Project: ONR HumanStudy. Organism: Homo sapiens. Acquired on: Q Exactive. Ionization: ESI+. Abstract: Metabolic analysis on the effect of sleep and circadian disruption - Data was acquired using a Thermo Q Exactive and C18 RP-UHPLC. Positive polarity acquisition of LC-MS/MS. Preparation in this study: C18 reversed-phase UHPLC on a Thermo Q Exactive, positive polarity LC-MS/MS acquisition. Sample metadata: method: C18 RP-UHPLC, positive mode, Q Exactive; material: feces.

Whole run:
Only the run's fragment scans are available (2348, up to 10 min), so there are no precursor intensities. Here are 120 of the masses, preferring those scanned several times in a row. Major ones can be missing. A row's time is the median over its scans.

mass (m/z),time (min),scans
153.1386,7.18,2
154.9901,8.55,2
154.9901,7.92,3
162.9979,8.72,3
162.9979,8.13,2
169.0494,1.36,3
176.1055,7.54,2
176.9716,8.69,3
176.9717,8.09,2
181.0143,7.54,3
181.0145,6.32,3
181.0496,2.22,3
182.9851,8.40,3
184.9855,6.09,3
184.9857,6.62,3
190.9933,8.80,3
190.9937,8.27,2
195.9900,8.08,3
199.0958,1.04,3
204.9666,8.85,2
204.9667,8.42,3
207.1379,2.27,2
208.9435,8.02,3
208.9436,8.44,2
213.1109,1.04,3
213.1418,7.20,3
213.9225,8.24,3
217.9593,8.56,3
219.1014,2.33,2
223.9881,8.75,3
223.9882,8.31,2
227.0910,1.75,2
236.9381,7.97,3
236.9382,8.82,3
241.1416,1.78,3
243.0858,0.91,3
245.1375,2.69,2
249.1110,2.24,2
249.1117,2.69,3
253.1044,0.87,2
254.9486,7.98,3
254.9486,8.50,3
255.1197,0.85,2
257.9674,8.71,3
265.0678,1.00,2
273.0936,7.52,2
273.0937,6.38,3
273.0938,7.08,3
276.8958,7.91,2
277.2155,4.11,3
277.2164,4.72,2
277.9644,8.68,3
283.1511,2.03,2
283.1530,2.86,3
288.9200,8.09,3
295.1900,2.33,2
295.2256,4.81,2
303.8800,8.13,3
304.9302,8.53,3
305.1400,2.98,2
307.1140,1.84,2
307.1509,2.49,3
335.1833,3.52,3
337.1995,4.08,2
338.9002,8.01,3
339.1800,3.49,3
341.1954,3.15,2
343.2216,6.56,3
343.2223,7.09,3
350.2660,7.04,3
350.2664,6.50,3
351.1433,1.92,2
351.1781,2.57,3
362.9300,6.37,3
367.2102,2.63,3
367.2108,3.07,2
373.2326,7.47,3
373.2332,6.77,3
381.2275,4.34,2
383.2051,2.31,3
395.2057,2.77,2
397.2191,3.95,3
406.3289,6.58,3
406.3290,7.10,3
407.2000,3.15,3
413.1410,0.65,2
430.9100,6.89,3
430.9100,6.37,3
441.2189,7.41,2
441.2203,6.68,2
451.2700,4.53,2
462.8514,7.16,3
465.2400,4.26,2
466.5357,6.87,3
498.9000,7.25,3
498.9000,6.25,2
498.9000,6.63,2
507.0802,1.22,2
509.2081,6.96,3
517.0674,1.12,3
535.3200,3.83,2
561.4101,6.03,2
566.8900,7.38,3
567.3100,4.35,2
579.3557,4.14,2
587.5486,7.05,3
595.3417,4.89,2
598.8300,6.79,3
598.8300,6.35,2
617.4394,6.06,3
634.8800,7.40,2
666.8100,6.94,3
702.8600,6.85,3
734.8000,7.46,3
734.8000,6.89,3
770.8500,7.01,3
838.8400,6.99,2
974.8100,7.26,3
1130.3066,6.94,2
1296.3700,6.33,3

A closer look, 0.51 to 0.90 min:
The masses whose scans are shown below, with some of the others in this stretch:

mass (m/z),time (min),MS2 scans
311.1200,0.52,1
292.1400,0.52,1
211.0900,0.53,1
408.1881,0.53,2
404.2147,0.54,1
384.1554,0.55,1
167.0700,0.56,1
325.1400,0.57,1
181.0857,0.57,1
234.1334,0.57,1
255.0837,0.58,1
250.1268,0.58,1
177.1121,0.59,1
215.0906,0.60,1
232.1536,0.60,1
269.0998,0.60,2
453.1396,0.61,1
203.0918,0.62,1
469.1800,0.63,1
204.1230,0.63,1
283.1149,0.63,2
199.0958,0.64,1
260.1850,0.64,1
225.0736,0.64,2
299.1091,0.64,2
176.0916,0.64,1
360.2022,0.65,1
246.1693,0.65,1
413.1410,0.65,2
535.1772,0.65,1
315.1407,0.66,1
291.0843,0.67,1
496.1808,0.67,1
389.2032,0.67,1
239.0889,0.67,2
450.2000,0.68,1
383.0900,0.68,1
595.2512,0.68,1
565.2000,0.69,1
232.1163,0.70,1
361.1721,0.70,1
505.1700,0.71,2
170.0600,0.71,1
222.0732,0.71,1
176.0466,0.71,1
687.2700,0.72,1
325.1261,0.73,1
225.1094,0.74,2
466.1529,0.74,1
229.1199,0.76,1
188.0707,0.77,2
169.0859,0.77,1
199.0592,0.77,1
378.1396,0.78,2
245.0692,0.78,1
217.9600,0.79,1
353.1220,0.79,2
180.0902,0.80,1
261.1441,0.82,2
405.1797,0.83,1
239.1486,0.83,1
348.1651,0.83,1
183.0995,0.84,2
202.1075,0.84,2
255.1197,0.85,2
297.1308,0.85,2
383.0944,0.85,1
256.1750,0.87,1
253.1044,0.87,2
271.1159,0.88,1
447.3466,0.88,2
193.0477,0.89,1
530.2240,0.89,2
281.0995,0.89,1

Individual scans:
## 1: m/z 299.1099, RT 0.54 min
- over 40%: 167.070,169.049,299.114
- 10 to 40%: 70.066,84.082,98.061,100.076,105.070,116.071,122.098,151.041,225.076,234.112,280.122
Small ions: 122.098 C8H12N+, 116.071 C5H10NO2+, 84.082 C5H10N+, 70.066 C4H8N+.

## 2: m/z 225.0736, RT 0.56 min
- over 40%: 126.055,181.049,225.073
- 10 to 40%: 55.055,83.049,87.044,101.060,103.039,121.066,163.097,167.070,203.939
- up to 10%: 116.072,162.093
Best ion formula, uncertain: C9H14NaO5+. This ion alone may not settle the call.

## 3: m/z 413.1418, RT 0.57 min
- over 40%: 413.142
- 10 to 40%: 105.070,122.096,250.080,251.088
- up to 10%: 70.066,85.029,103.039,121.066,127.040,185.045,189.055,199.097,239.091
Neutral losses: C6H10O5 to 251.088. Small ions: 85.029 C4H5O2+, 70.066 C4H8N+.

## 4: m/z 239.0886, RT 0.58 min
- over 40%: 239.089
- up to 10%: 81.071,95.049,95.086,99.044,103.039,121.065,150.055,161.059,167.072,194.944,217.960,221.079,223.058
C10H16NaO5+; most likely C10H16O5 as [M+Na]+. No structure assigned. This scan alone may not settle the call. Estimated probability 0.72.
Peaks:
  m/z 239.089 C10H16NaO5+ (precursor)
  m/z 223.058 C9H12NaO5+ (CH4 lost)
  m/z 221.079 C10H14NaO4+ (H2O lost)
  m/z 161.059 C10H9O2+
  m/z 121.065 C8H9O+
  m/z 103.039 C4H7O3+
  m/z 99.044 C5H7O2+
  m/z 95.086 C7H11+
  m/z 95.049 C6H7O+
  m/z 81.071 C6H9+

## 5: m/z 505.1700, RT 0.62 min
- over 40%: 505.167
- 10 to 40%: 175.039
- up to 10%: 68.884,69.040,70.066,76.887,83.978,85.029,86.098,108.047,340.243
Small ions: 86.098 C5H12N+, 85.029 C4H5O2+, 70.066 C4H8N+.

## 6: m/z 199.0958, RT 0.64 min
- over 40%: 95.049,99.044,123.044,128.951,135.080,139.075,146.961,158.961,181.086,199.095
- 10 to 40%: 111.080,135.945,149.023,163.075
C10H15O4+; most likely C10H14O4 as [M+H]+. No structure assigned. Estimated probability 0.93.
Peaks:
  m/z 199.095 C10H15O4+ (precursor)
  m/z 181.086 C10H13O3+ (H2O lost)
  m/z 163.075 C10H11O2+ (2 H2O lost)
  m/z 139.075 C8H11O2+ (C2H4O2 lost)
  m/z 123.044 C7H7O2+ (C3H8O2 lost)
  m/z 111.080 C7H11O+ (C3H4O3 lost)
  m/z 99.044 C5H7O2+
  m/z 95.049 C6H7O+
Structure candidates for C10H14O4 [M+H]+, most likely first:
  1-(2-methyl-5-oxooxolan-2-yl)pentane-1,4-dione, CC(=O)CCC(=O)C1(C)CCC(=O)O1 18%
  2-(3-carboxy-2-hydroxypropyl)-3-methyl-2-cyclopentenone, CC1=C(CC(O)CC(=O)O)C(=O)CC1 6%
  Stagonolide d, CC1OC(=O)CCC(O)C=CC2OC12 4%
  something else 72%

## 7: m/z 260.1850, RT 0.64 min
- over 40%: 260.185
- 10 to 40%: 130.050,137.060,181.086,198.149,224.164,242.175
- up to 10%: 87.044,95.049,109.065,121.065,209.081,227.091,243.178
Best ion formula, uncertain: C13H26NO4+. Estimated probability 0.77.
Peaks:
  m/z 260.185 C13H26NO4+ (precursor)
  m/z 242.175 C13H24NO3+ (H2O lost)
  m/z 224.164 C13H22NO2+ (2 H2O lost)
  m/z 198.149 C11H20NO2+ (C2H6O2 lost)
  m/z 137.060 C8H9O2+
  m/z 130.050 C5H8NO3+
  m/z 121.065 C8H9O+
  m/z 109.065 C7H9O+
  m/z 95.049 C6H7O+
  m/z 87.044 C4H7O2+

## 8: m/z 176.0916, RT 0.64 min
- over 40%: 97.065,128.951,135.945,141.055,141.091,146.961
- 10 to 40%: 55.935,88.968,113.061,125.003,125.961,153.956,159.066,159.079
Ion formula C7H14NO4+; adduct and structure open. Some main peaks are unassigned, so the spectrum may be mixed.

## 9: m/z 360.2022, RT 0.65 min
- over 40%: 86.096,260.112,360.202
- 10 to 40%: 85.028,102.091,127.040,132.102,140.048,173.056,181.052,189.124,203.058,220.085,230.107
Best ion formula, uncertain: C17H30NO7+. Estimated probability 0.77.
Peaks:
  m/z 360.202 C17H30NO7+ (precursor)
  m/z 260.112 C11H18NO6+
  m/z 140.048 C10H6N+
  m/z 132.102 C6H14NO2+
  m/z 127.040 C6H7O3+
  m/z 102.091 C5H12NO+
  m/z 86.096 C5H12N+
  m/z 85.028 C4H5O2+

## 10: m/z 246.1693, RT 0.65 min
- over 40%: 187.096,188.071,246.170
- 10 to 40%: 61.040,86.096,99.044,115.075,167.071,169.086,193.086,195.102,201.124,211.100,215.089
Best ion formula, uncertain: C12H24NO4+. Estimated probability 0.57.
Peaks:
  m/z 246.170 C12H24NO4+ (precursor)
  m/z 187.096 C9H15O4+ (C3H9N lost)
  m/z 169.086 C9H13O3+
  m/z 115.075 C6H11O2+
  m/z 99.044 C5H7O2+
  m/z 86.096 C5H12N+

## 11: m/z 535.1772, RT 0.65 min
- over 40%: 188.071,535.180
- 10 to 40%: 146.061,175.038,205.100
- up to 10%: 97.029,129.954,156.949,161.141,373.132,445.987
Ion formula C24H32NaO12+; adduct and structure open. This scan alone may not settle the call. Some main peaks are unassigned, so the spectrum may be mixed.

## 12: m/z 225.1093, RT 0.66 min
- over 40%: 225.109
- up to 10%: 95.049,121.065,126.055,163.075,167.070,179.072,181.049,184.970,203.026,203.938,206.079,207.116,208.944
C10H18NaO4+; most likely C10H18O4 as [M+Na]+. No structure assigned.

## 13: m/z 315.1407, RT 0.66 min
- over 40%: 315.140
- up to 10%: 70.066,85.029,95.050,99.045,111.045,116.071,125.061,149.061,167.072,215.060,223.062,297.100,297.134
Small ions: 125.061 C7H9O2+, 116.071 C5H10NO2+, 85.029 C4H5O2+, 70.066 C4H8N+.

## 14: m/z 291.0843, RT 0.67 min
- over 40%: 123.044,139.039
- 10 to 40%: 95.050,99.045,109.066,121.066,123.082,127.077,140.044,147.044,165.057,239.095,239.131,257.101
Best ion formula, uncertain: C15H15O6+. Estimated probability 0.86.
Peaks:
  m/z 147.044 C9H7O2+
  m/z 139.039 C7H7O3+
  m/z 127.077 C7H11O2+
  m/z 123.044 C7H7O2+
  m/z 121.066 C8H9O+
  m/z 109.066 C7H9O+
  m/z 99.045 C5H7O2+
  m/z 95.050 C6H7O+
Structure candidates for C15H14O6 [M+H]+, most likely first:
  epicatechin, Oc1cc(O)c2c(c1)OC(c1ccc(O)c(O)c1)C(O)C2 10%
  3`,4,4`,5,7-Pentahydroxyflavan, Oc1cc(O)c2c(c1)OC(c1ccc(O)c(O)c1)CC2O 5%
  2-(2,3-dihydroxyphenyl)-3,4-dihydro-2H-chromene-3,5,7-triol, Oc1cc(O)c2c(c1)OC(c1cccc(O)c1O)C(O)C2 4%
  something else 81%

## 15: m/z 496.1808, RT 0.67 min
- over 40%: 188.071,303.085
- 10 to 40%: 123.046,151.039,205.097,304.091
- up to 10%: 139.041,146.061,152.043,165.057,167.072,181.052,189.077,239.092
Ion formula C23H30NO11+; adduct and structure open. Estimated probability 0.98.
Peaks:
  m/z 303.085 C16H15O6+
  m/z 188.071 C11H10NO2+
  m/z 167.072 C9H11O3+
  m/z 151.039 C8H7O3+
  m/z 139.041 C7H7O3+
  m/z 123.046 C7H7O2+

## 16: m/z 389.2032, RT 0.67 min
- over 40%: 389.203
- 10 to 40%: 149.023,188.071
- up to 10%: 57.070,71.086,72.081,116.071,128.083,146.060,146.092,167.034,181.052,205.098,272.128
Small ions: 71.086 C5H11+, 57.070 C4H9+.

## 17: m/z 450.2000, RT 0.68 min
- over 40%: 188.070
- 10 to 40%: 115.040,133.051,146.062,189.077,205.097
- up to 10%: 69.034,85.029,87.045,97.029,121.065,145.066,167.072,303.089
Best ion formula, uncertain: C19H32NO11+. This spectrum alone may not be enough to confirm it. Estimated probability 0.56.
Peaks:
  m/z 188.070 C11H10NO2+
  m/z 167.072 C9H11O3+
  m/z 145.066 C10H9O+
  m/z 133.051 C5H9O4+
  m/z 121.065 C8H9O+
  m/z 115.040 C5H7O3+
  m/z 97.029 C5H5O2+
  m/z 87.045 C4H7O2+
  m/z 69.034 C4H5O+

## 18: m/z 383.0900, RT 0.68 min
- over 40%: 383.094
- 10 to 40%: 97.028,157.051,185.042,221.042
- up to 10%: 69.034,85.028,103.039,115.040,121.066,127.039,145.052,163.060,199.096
Small ions: 103.039 C4H7O3+. Tentative formulas, best first: C16H19N2O7S+ 0.35.

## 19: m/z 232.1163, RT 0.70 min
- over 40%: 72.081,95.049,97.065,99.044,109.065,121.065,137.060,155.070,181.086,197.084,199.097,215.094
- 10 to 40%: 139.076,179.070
Best ion formula, uncertain: C10H18NO5+. Estimated probability 0.76.
Peaks:
  m/z 179.070 C10H11O3+ (2 H2O + NH3 lost)
  m/z 155.070 C8H11O3+ (C2H7NO2 lost)
  m/z 139.076 C8H11O2+ (C2H7NO3 lost)
  m/z 137.060 C8H9O2+
  m/z 121.065 C8H9O+
  m/z 109.065 C7H9O+
  m/z 99.044 C5H7O2+
  m/z 97.065 C6H9O+
  m/z 95.049 C6H7O+

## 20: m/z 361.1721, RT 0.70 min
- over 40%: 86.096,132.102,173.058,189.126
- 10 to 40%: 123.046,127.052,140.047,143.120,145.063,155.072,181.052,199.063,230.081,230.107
C14H25N4O7+; most likely C14H24N4O7 as [M+H]+. No structure assigned. Estimated probability 0.95. Class: Polypeptides.
Peaks:
  m/z 230.081 C13H12NO3+
  m/z 132.102 C6H14NO2+
  m/z 127.052 C5H7N2O2+
  m/z 123.046 C7H7O2+
  m/z 86.096 C5H12N+

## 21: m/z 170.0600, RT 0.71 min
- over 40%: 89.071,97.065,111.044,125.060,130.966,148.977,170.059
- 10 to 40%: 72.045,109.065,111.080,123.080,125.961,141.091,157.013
Best ion formula, uncertain: C11H8NO+. This ion alone may not settle the call. Some main peaks are unassigned, so the spectrum may be mixed.

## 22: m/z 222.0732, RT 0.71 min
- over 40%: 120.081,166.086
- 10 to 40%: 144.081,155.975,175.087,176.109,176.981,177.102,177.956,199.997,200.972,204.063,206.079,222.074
Best ion formula, uncertain: C9H13NNaO4+. Estimated probability 0.63.
Peaks:
  m/z 222.074 C9H13NNaO4+ (precursor)
  m/z 204.063 C9H11NNaO3+ (H2O lost)
  m/z 120.081 C8H10N+

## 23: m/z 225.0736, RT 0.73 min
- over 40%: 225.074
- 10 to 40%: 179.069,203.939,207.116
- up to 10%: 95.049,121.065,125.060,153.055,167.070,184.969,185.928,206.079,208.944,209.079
Best ion formula, uncertain: C9H14NaO5+. This ion alone may not settle the call.

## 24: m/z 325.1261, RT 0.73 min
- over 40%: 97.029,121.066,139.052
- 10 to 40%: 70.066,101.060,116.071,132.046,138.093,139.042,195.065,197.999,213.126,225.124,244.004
Small ions: 116.071 C5H10NO2+, 70.066 C4H8N+.

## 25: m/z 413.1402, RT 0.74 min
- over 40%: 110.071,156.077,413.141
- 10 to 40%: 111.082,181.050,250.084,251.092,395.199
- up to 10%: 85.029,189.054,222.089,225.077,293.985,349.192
C17H26NaO10+; most likely C17H26O10 as [M+Na]+. No structure assigned. This scan alone may not settle the call. Estimated probability 0.83.
Peaks:
  m/z 413.141 C17H26NaO10+ (precursor)
  m/z 225.077 C11H13O5+
  m/z 181.050 C9H9O4+
  m/z 111.082 C7H11O+
  m/z 85.029 C4H5O2+
Structure candidates for C17H26O10 [M+Na]+, most likely first:
  COc1cc(CC(O)CO)cc(OC)c1OC1OC(CO)C(O)C(O)C1O 49%
  something else 51%

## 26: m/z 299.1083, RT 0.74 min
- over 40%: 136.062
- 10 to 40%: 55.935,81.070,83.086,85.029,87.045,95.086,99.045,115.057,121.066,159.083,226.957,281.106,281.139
Small ions: 95.086 C7H11+, 87.045 C4H7O2+, 85.029 C4H5O2+, 83.086 C6H11+, 81.070 C6H9+.

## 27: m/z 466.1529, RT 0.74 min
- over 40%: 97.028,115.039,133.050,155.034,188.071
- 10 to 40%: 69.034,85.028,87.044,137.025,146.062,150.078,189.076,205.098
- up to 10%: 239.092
Ion formula C18H28NO13+; adduct and structure open. Estimated probability 0.99.
Peaks:
  m/z 239.092 C12H15O5+
  m/z 188.071 C11H10NO2+
  m/z 155.034 C7H7O4+
  m/z 133.050 C5H9O4+
  m/z 115.039 C5H7O3+
  m/z 97.028 C5H5O2+
  m/z 87.044 C4H7O2+
  m/z 85.028 C4H5O2+
  m/z 69.034 C4H5O+

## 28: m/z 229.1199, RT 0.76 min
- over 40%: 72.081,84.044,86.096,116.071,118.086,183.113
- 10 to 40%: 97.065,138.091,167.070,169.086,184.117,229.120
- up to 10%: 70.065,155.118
C10H17N2O4+; most likely C10H16N2O4 as [M+H]+. No structure assigned. Estimated probability 0.95. Class: Carboxylic acids and derivatives.
Peaks:
  m/z 229.120 C10H17N2O4+ (precursor)
  m/z 183.113 C9H15N2O2+ (CH2O2 lost)
  m/z 169.086 C9H13O3+ (CH4N2O lost)
  m/z 167.070 C9H11O3+ (CH6N2O lost)
  m/z 155.118 C8H15N2O+ (C2H2O3 lost)
  m/z 138.091 C8H12NO+ (C2H5NO3 lost)
  m/z 118.086 C5H12NO2+
  m/z 116.071 C5H10NO2+
  m/z 97.065 C6H9O+
  m/z 86.096 C5H12N+
  m/z 84.044 C4H6NO+
  m/z 72.081 C4H10N+
  m/z 70.065 C4H8N+
Structure candidates for C10H16N2O4 [M+H]+, most likely first:
  Pyroglutamylvaline, CC(C)C(NC(=O)C1CCC(=O)N1)C(=O)O 14%
  something else 86%

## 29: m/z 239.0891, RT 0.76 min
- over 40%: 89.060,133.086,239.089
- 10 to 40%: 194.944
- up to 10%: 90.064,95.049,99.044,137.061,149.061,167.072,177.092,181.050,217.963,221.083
Small ions: 89.060 C4H9O2+. Tentative formulas, best first: C12H15O5+ 0.32.

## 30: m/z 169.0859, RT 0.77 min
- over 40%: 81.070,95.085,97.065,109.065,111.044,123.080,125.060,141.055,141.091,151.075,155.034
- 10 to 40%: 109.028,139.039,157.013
Ion formula C9H13O3+; adduct and structure open. Estimated probability 1.00.
Peaks:
  m/z 151.075 C9H11O2+ (H2O lost)
  m/z 141.091 C8H13O2+ (CO lost)
  m/z 141.055 C7H9O3+ (C2H4 lost)
  m/z 139.039 C7H7O3+ (C2H6 lost)
  m/z 125.060 C7H9O2+ (C2H4O lost)
  m/z 111.044 C6H7O2+ (C3H6O lost)
  m/z 109.065 C7H9O+ (C2H4O2 lost)
  m/z 109.028 C6H5O2+ (C3H8O lost)
  m/z 97.065 C6H9O+ (C3H4O2 lost)
  m/z 95.085 C7H11+ (C2H2O3 lost)
  m/z 81.070 C6H9+ (C3H4O3 lost)

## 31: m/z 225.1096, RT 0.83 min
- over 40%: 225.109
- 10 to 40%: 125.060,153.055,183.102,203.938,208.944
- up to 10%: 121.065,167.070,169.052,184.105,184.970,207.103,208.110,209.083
C10H18NaO4+; most likely C10H18O4 as [M+Na]+. No structure assigned.

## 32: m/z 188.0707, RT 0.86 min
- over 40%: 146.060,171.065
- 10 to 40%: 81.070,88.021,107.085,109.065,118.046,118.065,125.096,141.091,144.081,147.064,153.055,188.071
Best ion formula, uncertain: C11H10NO2+.

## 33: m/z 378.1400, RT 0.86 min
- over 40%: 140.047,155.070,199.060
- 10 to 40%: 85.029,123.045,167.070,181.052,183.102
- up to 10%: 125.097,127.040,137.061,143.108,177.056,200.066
[M+NH4]+ of C15H20O10: Glucosyringic acid, COc1cc(C(=O)O)cc(OC)c1OC1OC(CO)C(O)C(O)C1O, or an isomer much like it. Estimated probability 0.91.
Peaks:
  m/z 199.060 C9H11O5+
  m/z 183.102 C10H15O3+
  m/z 177.056 C10H9O3+
  m/z 167.070 C9H11O3+
  m/z 155.070 C8H11O3+
  m/z 143.108 C8H15O2+
  m/z 137.061 C8H9O2+
  m/z 127.040 C6H7O3+
  m/z 123.045 C7H7O2+
  m/z 85.029 C4H5O2+
Structure candidates for C15H20O10 [M+NH4]+, most likely first:
  Glucosyringic acid, COc1cc(C(=O)O)cc(OC)c1OC1OC(CO)C(O)C(O)C1O 39%
  Benzoic acid + 1O, 2MeO, O-Hex, COc1cc(C(=O)OC2OC(CO)C(O)C(O)C2O)cc(OC)c1O 12%
  something else 49%

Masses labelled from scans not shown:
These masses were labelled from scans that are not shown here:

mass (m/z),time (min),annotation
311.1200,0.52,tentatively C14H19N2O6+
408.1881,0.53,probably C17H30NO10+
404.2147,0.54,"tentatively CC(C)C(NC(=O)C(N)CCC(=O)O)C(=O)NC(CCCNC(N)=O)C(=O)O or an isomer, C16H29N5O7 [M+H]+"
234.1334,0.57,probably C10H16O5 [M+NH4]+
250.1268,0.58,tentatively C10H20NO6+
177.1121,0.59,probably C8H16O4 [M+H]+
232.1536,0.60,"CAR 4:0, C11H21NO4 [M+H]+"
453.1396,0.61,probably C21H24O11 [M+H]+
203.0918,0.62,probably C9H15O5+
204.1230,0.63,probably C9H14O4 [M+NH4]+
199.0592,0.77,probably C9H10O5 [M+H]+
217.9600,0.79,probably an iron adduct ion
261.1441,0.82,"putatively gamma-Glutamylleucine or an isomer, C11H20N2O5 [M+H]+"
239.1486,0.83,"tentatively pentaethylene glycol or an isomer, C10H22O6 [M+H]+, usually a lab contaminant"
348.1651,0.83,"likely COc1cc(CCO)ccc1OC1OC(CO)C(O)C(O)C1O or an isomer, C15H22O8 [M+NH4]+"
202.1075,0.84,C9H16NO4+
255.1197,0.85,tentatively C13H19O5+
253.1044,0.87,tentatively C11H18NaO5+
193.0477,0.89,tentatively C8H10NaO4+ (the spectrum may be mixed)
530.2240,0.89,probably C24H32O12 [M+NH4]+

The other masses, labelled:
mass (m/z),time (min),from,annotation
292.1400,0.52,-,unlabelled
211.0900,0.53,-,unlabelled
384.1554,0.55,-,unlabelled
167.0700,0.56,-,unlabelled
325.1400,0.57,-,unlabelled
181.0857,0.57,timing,probably [M+H-H2O]+ of the molecule that gives 199.0958 (C10H14O4)
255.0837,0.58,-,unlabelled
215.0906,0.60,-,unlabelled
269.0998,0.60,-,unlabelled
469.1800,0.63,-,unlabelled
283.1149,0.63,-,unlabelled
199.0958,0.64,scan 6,probably C10H14O4 [M+H]+
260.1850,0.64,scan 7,tentatively C13H26NO4+
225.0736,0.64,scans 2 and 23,tentatively C9H14NaO5+
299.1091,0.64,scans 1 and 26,unlabelled
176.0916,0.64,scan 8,probably C7H14NO4+ (the spectrum may be mixed)
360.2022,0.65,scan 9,tentatively C17H30NO7+
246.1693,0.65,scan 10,tentatively C12H24NO4+
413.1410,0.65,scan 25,probably C17H26O10 [M+Na]+
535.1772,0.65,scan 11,probably C24H32NaO12+ (the spectrum may be mixed)
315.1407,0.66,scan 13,unlabelled
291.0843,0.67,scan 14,tentatively C15H15O6+
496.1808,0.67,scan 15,C23H30NO11+
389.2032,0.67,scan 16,unlabelled
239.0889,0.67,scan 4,probably C10H16O5 [M+Na]+
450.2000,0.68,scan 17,tentatively C19H32NO11+
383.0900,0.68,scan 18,unlabelled
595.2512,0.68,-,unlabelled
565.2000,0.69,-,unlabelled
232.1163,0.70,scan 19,tentatively C10H18NO5+
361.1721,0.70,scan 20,probably C14H24N4O7 [M+H]+
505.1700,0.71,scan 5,unlabelled
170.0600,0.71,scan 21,tentatively C11H8NO+ (the spectrum may be mixed)
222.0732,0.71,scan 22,tentatively C9H13NNaO4+
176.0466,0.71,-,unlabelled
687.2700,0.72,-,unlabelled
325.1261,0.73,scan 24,unlabelled
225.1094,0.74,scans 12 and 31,probably C10H18O4 [M+Na]+
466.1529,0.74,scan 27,C18H28NO13+
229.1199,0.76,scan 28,probably C10H16N2O4 [M+H]+
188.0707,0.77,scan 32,tentatively C11H10NO2+
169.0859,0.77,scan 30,C9H13O3+
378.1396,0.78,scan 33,"Glucosyringic acid or an isomer, C15H20O10 [M+NH4]+"
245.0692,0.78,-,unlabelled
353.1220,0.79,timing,probably [M+Na]+ of the molecule that gives 348.1651 (likely COc1cc(CCO)ccc1OC1OC(CO)C(O)C(O)C1O or an isomer)
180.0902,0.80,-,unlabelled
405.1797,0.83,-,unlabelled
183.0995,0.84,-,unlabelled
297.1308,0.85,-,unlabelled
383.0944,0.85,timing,probably [M+Na]+ of the molecule that gives 378.1396 (Glucosyringic acid or an isomer)
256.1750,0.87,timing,"probably [M+NH4]+ of the molecule that gives 239.1486 (tentatively pentaethylene glycol or an isomer), usually a lab contaminant"
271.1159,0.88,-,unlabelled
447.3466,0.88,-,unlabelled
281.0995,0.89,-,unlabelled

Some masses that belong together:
- At 0.64 min, 2 masses probably come from one molecule, C10H14O4: 199.0958 [M+H]+ and 181.0857 [M+H-H2O]+.
- At 0.78 min, 2 masses probably come from one molecule, Glucosyringic acid or an isomer (C15H20O10): 378.1396 [M+NH4]+ and 383.0944 [M+Na]+.
- At 0.83 min, 2 masses probably come from one molecule, tentatively pentaethylene glycol or an isomer (C10H22O6), usually a lab contaminant: 239.1486 [M+H]+ and 256.1750 [M+NH4]+.
- At 0.83 min, 2 masses probably come from one molecule, likely COc1cc(CCO)ccc1OC1OC(CO)C(O)C(O)C1O or an isomer (C15H22O8): 348.1651 [M+NH4]+ and 353.1220 [M+Na]+.